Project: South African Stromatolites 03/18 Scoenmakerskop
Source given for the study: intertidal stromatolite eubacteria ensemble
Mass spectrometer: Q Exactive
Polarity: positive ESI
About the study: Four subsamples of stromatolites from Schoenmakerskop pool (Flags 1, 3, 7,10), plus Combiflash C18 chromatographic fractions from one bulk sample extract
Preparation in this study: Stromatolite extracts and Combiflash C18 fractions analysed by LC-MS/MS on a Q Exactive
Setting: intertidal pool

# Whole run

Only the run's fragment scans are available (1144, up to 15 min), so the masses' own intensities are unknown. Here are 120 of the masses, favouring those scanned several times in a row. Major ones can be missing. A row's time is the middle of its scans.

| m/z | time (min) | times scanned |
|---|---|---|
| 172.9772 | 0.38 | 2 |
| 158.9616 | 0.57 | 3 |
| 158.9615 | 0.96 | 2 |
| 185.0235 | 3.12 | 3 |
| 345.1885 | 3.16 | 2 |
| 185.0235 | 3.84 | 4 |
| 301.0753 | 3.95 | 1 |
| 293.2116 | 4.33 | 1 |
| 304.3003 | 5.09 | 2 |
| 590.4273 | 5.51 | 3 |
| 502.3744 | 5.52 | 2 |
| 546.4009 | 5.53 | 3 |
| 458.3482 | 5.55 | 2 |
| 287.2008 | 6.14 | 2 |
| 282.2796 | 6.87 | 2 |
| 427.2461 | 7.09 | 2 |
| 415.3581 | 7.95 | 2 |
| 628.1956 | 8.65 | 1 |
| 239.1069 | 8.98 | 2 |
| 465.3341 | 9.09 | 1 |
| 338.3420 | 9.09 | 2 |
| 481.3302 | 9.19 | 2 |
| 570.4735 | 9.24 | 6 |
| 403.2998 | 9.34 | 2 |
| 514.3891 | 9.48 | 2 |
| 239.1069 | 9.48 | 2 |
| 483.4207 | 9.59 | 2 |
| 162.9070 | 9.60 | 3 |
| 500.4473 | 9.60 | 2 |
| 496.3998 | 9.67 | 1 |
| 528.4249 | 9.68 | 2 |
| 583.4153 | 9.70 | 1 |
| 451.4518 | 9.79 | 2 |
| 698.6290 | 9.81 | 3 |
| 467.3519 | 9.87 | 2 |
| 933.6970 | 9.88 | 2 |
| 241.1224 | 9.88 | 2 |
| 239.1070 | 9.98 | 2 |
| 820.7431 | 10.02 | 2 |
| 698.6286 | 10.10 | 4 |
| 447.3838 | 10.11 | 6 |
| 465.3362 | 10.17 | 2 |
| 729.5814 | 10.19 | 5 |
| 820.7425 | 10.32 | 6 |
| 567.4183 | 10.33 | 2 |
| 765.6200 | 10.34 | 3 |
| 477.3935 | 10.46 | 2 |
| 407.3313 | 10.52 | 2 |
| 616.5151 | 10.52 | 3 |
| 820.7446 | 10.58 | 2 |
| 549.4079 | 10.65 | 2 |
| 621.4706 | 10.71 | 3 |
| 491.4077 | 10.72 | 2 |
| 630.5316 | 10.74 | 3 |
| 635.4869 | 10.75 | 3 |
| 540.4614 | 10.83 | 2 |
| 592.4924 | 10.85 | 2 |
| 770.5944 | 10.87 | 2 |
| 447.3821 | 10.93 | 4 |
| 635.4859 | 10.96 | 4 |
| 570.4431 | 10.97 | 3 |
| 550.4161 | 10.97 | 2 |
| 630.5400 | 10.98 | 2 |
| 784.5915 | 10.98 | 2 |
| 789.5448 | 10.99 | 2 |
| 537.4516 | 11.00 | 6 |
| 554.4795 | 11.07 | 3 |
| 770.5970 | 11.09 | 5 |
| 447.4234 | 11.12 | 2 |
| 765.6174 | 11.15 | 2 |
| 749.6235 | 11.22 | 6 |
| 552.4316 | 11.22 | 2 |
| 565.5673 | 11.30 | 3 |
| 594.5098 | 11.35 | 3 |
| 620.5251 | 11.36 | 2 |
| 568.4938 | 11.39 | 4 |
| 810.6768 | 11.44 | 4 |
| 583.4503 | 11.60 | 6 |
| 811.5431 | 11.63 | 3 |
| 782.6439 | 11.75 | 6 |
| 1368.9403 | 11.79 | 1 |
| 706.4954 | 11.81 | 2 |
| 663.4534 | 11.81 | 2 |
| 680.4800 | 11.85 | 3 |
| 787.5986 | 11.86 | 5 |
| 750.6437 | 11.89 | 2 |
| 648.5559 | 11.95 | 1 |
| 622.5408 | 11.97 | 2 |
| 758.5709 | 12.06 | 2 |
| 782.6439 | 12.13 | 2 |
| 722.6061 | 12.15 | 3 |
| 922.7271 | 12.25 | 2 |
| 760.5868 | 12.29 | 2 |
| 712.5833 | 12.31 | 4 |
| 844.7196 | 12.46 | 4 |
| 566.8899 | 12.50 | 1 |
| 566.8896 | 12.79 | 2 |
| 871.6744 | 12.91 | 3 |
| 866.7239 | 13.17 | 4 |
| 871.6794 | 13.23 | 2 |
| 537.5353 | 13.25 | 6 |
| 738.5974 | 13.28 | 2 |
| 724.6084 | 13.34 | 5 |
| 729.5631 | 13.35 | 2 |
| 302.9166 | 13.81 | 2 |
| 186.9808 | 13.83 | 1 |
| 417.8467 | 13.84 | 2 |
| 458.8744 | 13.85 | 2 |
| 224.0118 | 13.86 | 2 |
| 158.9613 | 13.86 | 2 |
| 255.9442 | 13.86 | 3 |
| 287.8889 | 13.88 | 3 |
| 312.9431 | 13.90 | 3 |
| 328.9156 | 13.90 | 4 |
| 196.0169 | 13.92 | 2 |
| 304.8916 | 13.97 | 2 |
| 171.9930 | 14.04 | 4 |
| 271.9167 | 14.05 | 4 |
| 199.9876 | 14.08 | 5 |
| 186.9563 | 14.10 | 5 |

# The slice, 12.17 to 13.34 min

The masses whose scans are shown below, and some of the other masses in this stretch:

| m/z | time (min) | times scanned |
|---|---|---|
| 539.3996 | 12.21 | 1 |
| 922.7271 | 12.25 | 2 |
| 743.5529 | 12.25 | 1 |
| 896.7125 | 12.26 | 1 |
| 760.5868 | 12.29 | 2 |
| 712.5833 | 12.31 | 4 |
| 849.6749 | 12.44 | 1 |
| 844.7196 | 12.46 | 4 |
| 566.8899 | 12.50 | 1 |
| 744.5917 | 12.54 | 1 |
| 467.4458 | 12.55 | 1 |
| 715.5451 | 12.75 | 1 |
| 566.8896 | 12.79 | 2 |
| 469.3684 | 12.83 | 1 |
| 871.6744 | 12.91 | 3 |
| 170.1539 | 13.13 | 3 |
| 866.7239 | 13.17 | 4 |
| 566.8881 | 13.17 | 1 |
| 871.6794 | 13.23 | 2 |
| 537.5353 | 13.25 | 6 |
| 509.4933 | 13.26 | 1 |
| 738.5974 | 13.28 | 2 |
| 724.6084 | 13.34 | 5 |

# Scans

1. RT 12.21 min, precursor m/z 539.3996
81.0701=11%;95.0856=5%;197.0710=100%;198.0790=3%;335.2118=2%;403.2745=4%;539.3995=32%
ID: Ion C37H51N2O+, likely [M+H]+ of C37H50N2O; structure open. (p = 0.80). Class: Prenol lipids.
Structure candidates for C37H50N2O [M+H]+, most likely first: Methanophenazine, CC(C)=CCCC(C)=CCCC(C)=CCCC(C)=CCCC(C)CCOc1ccc2nc3ccccc3nc2c1 (49%); 2-(pentaprenyloxy)dihydrophenazine, CC(C)=CCCC(C)=CCCC(C)=CCCC(C)=CCCC(C)=CCOc1ccc2c(c1)Nc1ccccc1N2 (7%); other (44%)
Peaks: 539.3995 precursor; 403.2745 C27H35N2O+; 197.0710 C12H9N2O+; 95.0856 C7H11+; 81.0701 C6H9+

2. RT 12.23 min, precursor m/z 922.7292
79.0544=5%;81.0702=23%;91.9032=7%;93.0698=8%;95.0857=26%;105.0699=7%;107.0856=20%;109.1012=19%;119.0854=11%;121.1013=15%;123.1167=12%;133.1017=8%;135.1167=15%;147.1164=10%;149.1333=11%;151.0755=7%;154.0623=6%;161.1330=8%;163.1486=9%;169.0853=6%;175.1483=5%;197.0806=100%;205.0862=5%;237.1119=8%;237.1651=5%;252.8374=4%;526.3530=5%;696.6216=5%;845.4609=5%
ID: Small ions: 163.1486 C12H19+, 161.1330 C12H17+, 147.1164 C11H15+, 135.1167 C10H15+, 133.1017 C10H13+, 123.1167 C9H15+, 121.1013 C9H13+, 119.0854 C9H11+, 109.1012 C8H13+, 107.0856 C8H11+, 105.0699 C8H9+, 95.0857 C7H11+, 93.0698 C7H9+, 81.0702 C6H9+, 79.0544 C6H7+.

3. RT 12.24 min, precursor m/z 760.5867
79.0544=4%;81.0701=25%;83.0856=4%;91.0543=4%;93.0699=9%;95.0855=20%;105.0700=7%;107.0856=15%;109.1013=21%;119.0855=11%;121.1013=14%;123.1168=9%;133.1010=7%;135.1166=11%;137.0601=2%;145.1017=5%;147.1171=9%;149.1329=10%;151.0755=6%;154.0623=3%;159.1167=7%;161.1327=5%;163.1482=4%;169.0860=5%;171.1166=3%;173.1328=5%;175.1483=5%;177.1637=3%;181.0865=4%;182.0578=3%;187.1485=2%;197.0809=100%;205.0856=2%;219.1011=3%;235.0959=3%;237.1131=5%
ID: Small ions: 173.1328 C13H17+, 161.1327 C12H17+, 159.1167 C12H15+, 149.1329 C11H17+, 147.1171 C11H15+, 145.1017 C11H13+, 135.1166 C10H15+, 133.1010 C10H13+, 123.1168 C9H15+, 121.1013 C9H13+, 119.0855 C9H11+, 109.1013 C8H13+, 107.0856 C8H11+, 105.0700 C8H9+, 95.0855 C7H11+, 93.0699 C7H9+, 81.0701 C6H9+.

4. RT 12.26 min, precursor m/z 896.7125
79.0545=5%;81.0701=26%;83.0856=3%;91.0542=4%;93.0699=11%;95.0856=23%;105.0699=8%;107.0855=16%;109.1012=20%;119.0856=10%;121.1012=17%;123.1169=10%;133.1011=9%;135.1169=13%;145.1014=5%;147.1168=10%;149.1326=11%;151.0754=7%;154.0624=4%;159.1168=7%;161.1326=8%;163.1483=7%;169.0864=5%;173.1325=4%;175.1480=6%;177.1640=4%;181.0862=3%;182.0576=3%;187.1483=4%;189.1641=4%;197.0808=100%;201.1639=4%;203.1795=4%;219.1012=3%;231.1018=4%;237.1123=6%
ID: Best ion formula, uncertain: C59H94NO5+. (p = 0.50).
Peaks: 237.1123 C13H17O4+; 231.1018 C14H15O3+; 203.1795 C15H23+; 197.0808 C10H13O4+; 189.1641 C14H21+; 175.1480 C13H19+; 173.1325 C13H17+; 169.0864 C9H13O3+; 163.1483 C12H19+; 161.1326 C12H17+; 159.1168 C12H15+; 151.0754 C9H11O2+; 149.1326 C11H17+; 147.1168 C11H15+; 145.1014 C11H13+; 135.1169 C10H15+; 133.1011 C10H13+; 123.1169 C9H15+; 121.1012 C9H13+; 119.0856 C9H11+; 109.1012 C8H13+; 107.0855 C8H11+; 105.0699 C8H9+; 95.0856 C7H11+; 93.0699 C7H9+; 81.0701 C6H9+; 79.0545 C6H7+

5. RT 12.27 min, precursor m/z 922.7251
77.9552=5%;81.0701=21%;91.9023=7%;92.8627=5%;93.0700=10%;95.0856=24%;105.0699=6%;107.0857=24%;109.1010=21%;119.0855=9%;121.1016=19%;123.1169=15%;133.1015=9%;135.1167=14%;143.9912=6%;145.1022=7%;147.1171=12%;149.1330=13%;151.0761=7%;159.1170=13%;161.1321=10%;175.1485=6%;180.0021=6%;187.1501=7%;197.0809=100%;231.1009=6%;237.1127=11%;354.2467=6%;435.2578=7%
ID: Small ions: 161.1321 C12H17+, 159.1170 C12H15+, 151.0761 C9H11O2+, 149.1330 C11H17+, 147.1171 C11H15+, 135.1167 C10H15+, 133.1015 C10H13+, 123.1169 C9H15+, 121.1016 C9H13+, 119.0855 C9H11+, 109.1010 C8H13+, 107.0857 C8H11+, 105.0699 C8H9+, 95.0856 C7H11+, 93.0700 C7H9+, 81.0701 C6H9+.

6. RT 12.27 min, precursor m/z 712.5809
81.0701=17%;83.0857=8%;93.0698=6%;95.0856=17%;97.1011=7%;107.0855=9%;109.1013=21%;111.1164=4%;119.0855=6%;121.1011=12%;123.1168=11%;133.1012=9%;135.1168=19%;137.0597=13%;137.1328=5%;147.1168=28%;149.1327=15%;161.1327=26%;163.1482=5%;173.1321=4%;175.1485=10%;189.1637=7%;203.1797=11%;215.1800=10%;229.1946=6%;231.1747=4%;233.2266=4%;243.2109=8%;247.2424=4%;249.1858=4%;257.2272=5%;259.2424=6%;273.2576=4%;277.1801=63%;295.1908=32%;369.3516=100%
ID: Small ions: 163.1482 C12H19+, 161.1327 C12H17+, 149.1327 C11H17+, 147.1168 C11H15+, 137.1328 C10H17+, 135.1168 C10H15+, 133.1012 C10H13+, 123.1168 C9H15+, 121.1011 C9H13+, 119.0855 C9H11+, 109.1013 C8H13+, 107.0855 C8H11+, 97.1011 C7H13+, 95.0856 C7H11+, 93.0698 C7H9+, 83.0857 C6H11+, 81.0701 C6H9+.

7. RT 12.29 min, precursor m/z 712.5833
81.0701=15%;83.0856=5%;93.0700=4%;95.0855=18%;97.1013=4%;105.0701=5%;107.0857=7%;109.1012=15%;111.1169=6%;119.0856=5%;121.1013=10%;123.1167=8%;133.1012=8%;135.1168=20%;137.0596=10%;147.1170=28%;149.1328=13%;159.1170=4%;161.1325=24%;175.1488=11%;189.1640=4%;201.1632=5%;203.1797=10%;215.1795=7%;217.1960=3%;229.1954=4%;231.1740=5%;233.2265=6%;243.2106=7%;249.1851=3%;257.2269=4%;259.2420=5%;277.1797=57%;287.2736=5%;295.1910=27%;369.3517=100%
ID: Small ions: 161.1325 C12H17+, 149.1328 C11H17+, 147.1170 C11H15+, 135.1168 C10H15+, 133.1012 C10H13+, 123.1167 C9H15+, 121.1013 C9H13+, 111.1169 C8H15+, 109.1012 C8H13+, 107.0857 C8H11+, 105.0701 C8H9+, 95.0855 C7H11+, 83.0856 C6H11+, 81.0701 C6H9+. Ranked ion formulas (unconfirmed): C40H78N3O7+ 0.12.

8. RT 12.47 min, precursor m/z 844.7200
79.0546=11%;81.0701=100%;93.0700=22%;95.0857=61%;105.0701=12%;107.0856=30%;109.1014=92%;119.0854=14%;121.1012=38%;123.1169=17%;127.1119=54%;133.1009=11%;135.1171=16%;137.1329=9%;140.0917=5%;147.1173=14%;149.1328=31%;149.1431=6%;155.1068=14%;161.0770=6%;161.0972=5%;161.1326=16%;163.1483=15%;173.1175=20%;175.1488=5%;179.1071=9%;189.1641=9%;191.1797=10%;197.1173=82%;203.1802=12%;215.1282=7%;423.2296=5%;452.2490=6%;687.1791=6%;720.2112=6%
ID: Small ions: 173.1175 C9H17O3+, 163.1483 C12H19+, 161.1326 C12H17+, 155.1068 C9H15O2+, 149.1328 C11H17+, 147.1173 C11H15+, 137.1329 C10H17+, 135.1171 C10H15+, 133.1009 C10H13+, 127.1119 C8H15O+, 123.1169 C9H15+, 121.1012 C9H13+, 119.0854 C9H11+, 109.1014 C8H13+, 107.0856 C8H11+, 105.0701 C8H9+, 95.0857 C7H11+, 93.0700 C7H9+, 81.0701 C6H9+, 79.0546 C6H7+.

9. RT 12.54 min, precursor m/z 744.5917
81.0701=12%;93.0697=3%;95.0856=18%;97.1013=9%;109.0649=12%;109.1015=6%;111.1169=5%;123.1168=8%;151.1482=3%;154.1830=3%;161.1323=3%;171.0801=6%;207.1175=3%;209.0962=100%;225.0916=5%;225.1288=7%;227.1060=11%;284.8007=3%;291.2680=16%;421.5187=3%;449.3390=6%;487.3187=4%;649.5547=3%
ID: Best ion formula, uncertain: C42H83NO7P+. (p = 0.51).
Peaks: 487.3187 C26H48O6P+; 449.3390 C24H50O5P+; 291.2680 C20H35O+; 227.1060 C15H15O2+; 225.0916 C15H13O2+; 209.0962 C15H13O+; 171.0801 C12H11O+; 123.1168 C9H15+; 111.1169 C8H15+; 109.1015 C8H13+; 109.0649 C7H9O+; 97.1013 C7H13+; 95.0856 C7H11+; 81.0701 C6H9+

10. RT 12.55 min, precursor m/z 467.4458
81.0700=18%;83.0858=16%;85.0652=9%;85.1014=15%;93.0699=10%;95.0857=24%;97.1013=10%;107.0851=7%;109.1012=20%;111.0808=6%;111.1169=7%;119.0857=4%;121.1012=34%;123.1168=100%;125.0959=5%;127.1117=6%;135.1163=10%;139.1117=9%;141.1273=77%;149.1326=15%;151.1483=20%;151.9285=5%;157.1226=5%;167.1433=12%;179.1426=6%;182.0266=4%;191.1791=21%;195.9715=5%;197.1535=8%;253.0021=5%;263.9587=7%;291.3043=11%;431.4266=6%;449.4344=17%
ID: The ion is C30H59O3+. (p = 0.99).
Peaks: 449.4344 C30H57O2+ (H2O lost); 431.4266 C30H55O+ (2 H2O lost); 291.3043 C21H39+; 197.1535 C12H21O2+; 191.1791 C14H23+; 179.1426 C12H19O+; 167.1433 C11H19O+; 157.1226 C9H17O2+; 151.1483 C11H19+; 149.1326 C11H17+; 141.1273 C9H17O+; 139.1117 C9H15O+; 135.1163 C10H15+; 127.1117 C8H15O+; 125.0959 C8H13O+; 123.1168 C9H15+; 121.1012 C9H13+; 119.0857 C9H11+; 111.1169 C8H15+; 111.0808 C7H11O+; 109.1012 C8H13+; 107.0851 C8H11+; 97.1013 C7H13+; 95.0857 C7H11+; 93.0699 C7H9+; 85.1014 C6H13+; 85.0652 C5H9O+; 83.0858 C6H11+; 81.0700 C6H9+

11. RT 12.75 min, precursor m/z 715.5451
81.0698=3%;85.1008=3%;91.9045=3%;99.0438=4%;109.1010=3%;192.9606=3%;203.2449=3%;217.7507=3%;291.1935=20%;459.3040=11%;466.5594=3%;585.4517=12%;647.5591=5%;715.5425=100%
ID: Small ions: 109.1010 C8H13+, 99.0438 C5H7O2+, 85.1008 C6H13+, 81.0698 C6H9+. Ranked ion formulas (unconfirmed): C37H76N2NaO9+ 0.13.

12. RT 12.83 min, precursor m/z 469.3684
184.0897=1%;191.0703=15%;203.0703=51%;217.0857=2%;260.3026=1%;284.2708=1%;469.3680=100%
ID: Best ion formula, uncertain: C31H49O3+. (p = 0.81).
Peaks: 469.3680 precursor; 203.0703 C12H11O3+; 191.0703 C11H11O3+

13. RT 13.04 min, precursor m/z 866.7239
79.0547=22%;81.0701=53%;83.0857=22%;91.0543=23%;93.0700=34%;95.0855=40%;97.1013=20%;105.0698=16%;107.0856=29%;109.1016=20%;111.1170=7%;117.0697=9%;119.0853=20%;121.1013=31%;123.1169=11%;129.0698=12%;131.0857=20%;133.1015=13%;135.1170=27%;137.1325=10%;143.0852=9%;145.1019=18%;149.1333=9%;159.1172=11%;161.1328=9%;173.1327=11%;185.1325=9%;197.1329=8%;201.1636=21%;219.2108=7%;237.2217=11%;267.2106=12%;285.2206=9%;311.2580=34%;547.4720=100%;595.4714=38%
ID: Level 3: TG 52:7 | C55H92O6 | [M+NH4]+.
Peaks: 595.4714 C39H63O4+; 547.4720 C35H63O4+; 311.2580 C19H35O3+; 285.2206 C20H29O+; 267.2106 C20H27+; 237.2217 C16H29O+; 219.2108 C16H27+; 201.1636 C15H21+; 197.1329 C15H17+; 185.1325 C14H17+; 173.1327 C13H17+; 161.1328 C12H17+; 159.1172 C12H15+; 149.1333 C11H17+; 145.1019 C11H13+; 143.0852 C11H11+; 137.1325 C10H17+; 135.1170 C10H15+; 133.1015 C10H13+; 131.0857 C10H11+; 129.0698 C10H9+; 123.1169 C9H15+; 121.1013 C9H13+; 119.0853 C9H11+; 117.0697 C9H9+; 111.1170 C8H15+; 109.1016 C8H13+; 107.0856 C8H11+; 105.0698 C8H9+; 97.1013 C7H13+; 95.0855 C7H11+; 93.0700 C7H9+; 91.0543 C7H7+; 83.0857 C6H11+; 81.0701 C6H9+; 79.0547 C6H7+

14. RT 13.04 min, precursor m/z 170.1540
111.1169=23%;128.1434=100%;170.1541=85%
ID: Ion C10H20NO+, likely [M+H]+ of C10H19NO; structure open. (p = 0.90).
Peaks: 170.1541 precursor; 128.1434 C8H18N+ (C2H2O lost); 111.1169 C8H15+ (C2H5NO lost)

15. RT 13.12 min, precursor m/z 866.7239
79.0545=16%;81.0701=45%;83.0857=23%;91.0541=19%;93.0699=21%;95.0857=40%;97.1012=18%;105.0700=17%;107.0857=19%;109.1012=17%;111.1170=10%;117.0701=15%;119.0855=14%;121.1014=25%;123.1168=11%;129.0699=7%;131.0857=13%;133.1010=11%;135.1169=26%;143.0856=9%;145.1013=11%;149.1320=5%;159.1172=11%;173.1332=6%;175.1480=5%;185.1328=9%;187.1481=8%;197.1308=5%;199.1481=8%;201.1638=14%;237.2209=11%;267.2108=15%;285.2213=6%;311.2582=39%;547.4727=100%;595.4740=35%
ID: triacylglycerol; TG 52:7; C55H92O6; [M+NH4]+.
Peaks: 595.4740 C39H63O4+; 547.4727 C35H63O4+; 311.2582 C19H35O3+; 285.2213 C20H29O+; 267.2108 C20H27+; 237.2209 C16H29O+; 201.1638 C15H21+; 199.1481 C15H19+; 187.1481 C14H19+; 185.1328 C14H17+; 175.1480 C13H19+; 173.1332 C13H17+; 159.1172 C12H15+; 149.1320 C11H17+; 145.1013 C11H13+; 143.0856 C11H11+; 135.1169 C10H15+; 133.1010 C10H13+; 131.0857 C10H11+; 129.0699 C10H9+; 123.1168 C9H15+; 121.1014 C9H13+; 119.0855 C9H11+; 117.0701 C9H9+; 111.1170 C8H15+; 109.1012 C8H13+; 107.0857 C8H11+; 105.0700 C8H9+; 97.1012 C7H13+; 95.0857 C7H11+; 93.0699 C7H9+; 91.0541 C7H7+; 83.0857 C6H11+; 81.0701 C6H9+; 79.0545 C6H7+

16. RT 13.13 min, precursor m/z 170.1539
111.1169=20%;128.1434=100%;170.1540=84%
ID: Ion C10H20NO+, likely [M+H]+ of C10H19NO; structure open. (p = 0.90).
Peaks: 170.1540 precursor; 128.1434 C8H18N+ (C2H2O lost); 111.1169 C8H15+ (C2H5NO lost)

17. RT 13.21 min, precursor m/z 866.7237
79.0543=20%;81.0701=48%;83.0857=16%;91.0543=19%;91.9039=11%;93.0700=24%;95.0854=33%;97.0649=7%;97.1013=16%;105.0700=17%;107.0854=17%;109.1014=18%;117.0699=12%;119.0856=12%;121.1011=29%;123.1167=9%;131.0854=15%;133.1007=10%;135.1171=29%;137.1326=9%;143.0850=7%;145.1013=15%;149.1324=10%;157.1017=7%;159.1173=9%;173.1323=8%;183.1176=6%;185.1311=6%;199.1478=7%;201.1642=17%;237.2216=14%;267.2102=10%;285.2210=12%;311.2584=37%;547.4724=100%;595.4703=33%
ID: Lipid: TG 52:7 (C55H92O6, [M+NH4]+). Sum composition; the individual chains are not resolved.
Peaks: 547.4724 C35H63O4+; 311.2584 C19H35O3+; 285.2210 C20H29O+; 267.2102 C20H27+; 237.2216 C16H29O+; 201.1642 C15H21+; 199.1478 C15H19+; 183.1176 C14H15+; 173.1323 C13H17+; 159.1173 C12H15+; 157.1017 C12H13+; 149.1324 C11H17+; 145.1013 C11H13+; 143.0850 C11H11+; 137.1326 C10H17+; 135.1171 C10H15+; 133.1007 C10H13+; 131.0854 C10H11+; 123.1167 C9H15+; 121.1011 C9H13+; 119.0856 C9H11+; 117.0699 C9H9+; 109.1014 C8H13+; 107.0854 C8H11+; 105.0700 C8H9+; 97.1013 C7H13+; 97.0649 C6H9O+; 95.0854 C7H11+; 93.0700 C7H9+; 91.0543 C7H7+; 83.0857 C6H11+; 81.0701 C6H9+; 79.0543 C6H7+

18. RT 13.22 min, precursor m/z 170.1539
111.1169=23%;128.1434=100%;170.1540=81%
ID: Ion C10H20NO+, likely [M+H]+ of C10H19NO; structure open. (p = 0.90).
Peaks: 170.1540 precursor; 128.1434 C8H18N+ (C2H2O lost); 111.1169 C8H15+ (C2H5NO lost)

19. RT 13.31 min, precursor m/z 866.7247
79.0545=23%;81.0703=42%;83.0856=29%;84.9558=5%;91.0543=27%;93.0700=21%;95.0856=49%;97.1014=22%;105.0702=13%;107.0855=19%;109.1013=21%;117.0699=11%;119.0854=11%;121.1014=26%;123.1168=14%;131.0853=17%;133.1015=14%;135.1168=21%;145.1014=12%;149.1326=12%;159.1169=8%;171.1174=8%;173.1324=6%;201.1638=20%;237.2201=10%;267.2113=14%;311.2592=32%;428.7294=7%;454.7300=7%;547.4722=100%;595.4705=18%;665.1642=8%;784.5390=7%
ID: [M+NH4]+ of TG 52:7, C55H92O6 (rule-based lipid annotation).
Peaks: 547.4722 C35H63O4+; 311.2592 C19H35O3+; 267.2113 C20H27+; 201.1638 C15H21+; 173.1324 C13H17+; 171.1174 C13H15+; 159.1169 C12H15+; 149.1326 C11H17+; 145.1014 C11H13+; 135.1168 C10H15+; 133.1015 C10H13+; 131.0853 C10H11+; 123.1168 C9H15+; 121.1014 C9H13+; 119.0854 C9H11+; 117.0699 C9H9+; 109.1013 C8H13+; 107.0855 C8H11+; 105.0702 C8H9+; 97.1014 C7H13+; 95.0856 C7H11+; 93.0700 C7H9+; 91.0543 C7H7+; 83.0856 C6H11+; 81.0703 C6H9+; 79.0545 C6H7+

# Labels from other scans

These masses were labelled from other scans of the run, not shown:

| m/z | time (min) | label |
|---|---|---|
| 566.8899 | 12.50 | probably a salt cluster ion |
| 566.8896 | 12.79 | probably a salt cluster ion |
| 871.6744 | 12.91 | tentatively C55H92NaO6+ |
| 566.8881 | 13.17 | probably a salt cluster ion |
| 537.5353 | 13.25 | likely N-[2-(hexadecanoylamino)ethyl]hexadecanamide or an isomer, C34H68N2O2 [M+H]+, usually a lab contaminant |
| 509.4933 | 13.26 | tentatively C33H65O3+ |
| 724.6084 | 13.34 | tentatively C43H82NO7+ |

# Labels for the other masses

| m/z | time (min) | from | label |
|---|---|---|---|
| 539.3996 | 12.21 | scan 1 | probably C37H50N2O [M+H]+ |
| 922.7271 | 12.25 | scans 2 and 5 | no label |
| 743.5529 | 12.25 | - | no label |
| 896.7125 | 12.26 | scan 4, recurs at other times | tentatively C59H94NO5+ (perhaps background, or a peak's tail) |
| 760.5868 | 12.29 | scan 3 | no label |
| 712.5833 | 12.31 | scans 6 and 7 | no label |
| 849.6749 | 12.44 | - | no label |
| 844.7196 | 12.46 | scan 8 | no label |
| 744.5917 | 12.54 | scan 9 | tentatively C42H83NO7P+ |
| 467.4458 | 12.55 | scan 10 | C30H59O3+ |
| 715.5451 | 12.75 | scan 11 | no label |
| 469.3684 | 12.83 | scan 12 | tentatively C31H49O3+ |
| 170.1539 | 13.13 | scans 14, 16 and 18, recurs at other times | probably C10H19NO [M+H]+ (perhaps background, or a peak's tail) |
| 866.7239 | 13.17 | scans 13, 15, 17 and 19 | TG 52:7, C55H92O6 [M+NH4]+ |
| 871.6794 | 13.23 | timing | probably [M+Na]+ of the molecule that gives 866.7239 (TG 52:7) |
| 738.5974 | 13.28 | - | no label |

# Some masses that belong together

- At 13.17 min, 2 masses probably come from one molecule, TG 52:7 (C55H92O6): 866.7239 [M+NH4]+ and 871.6794 [M+Na]+.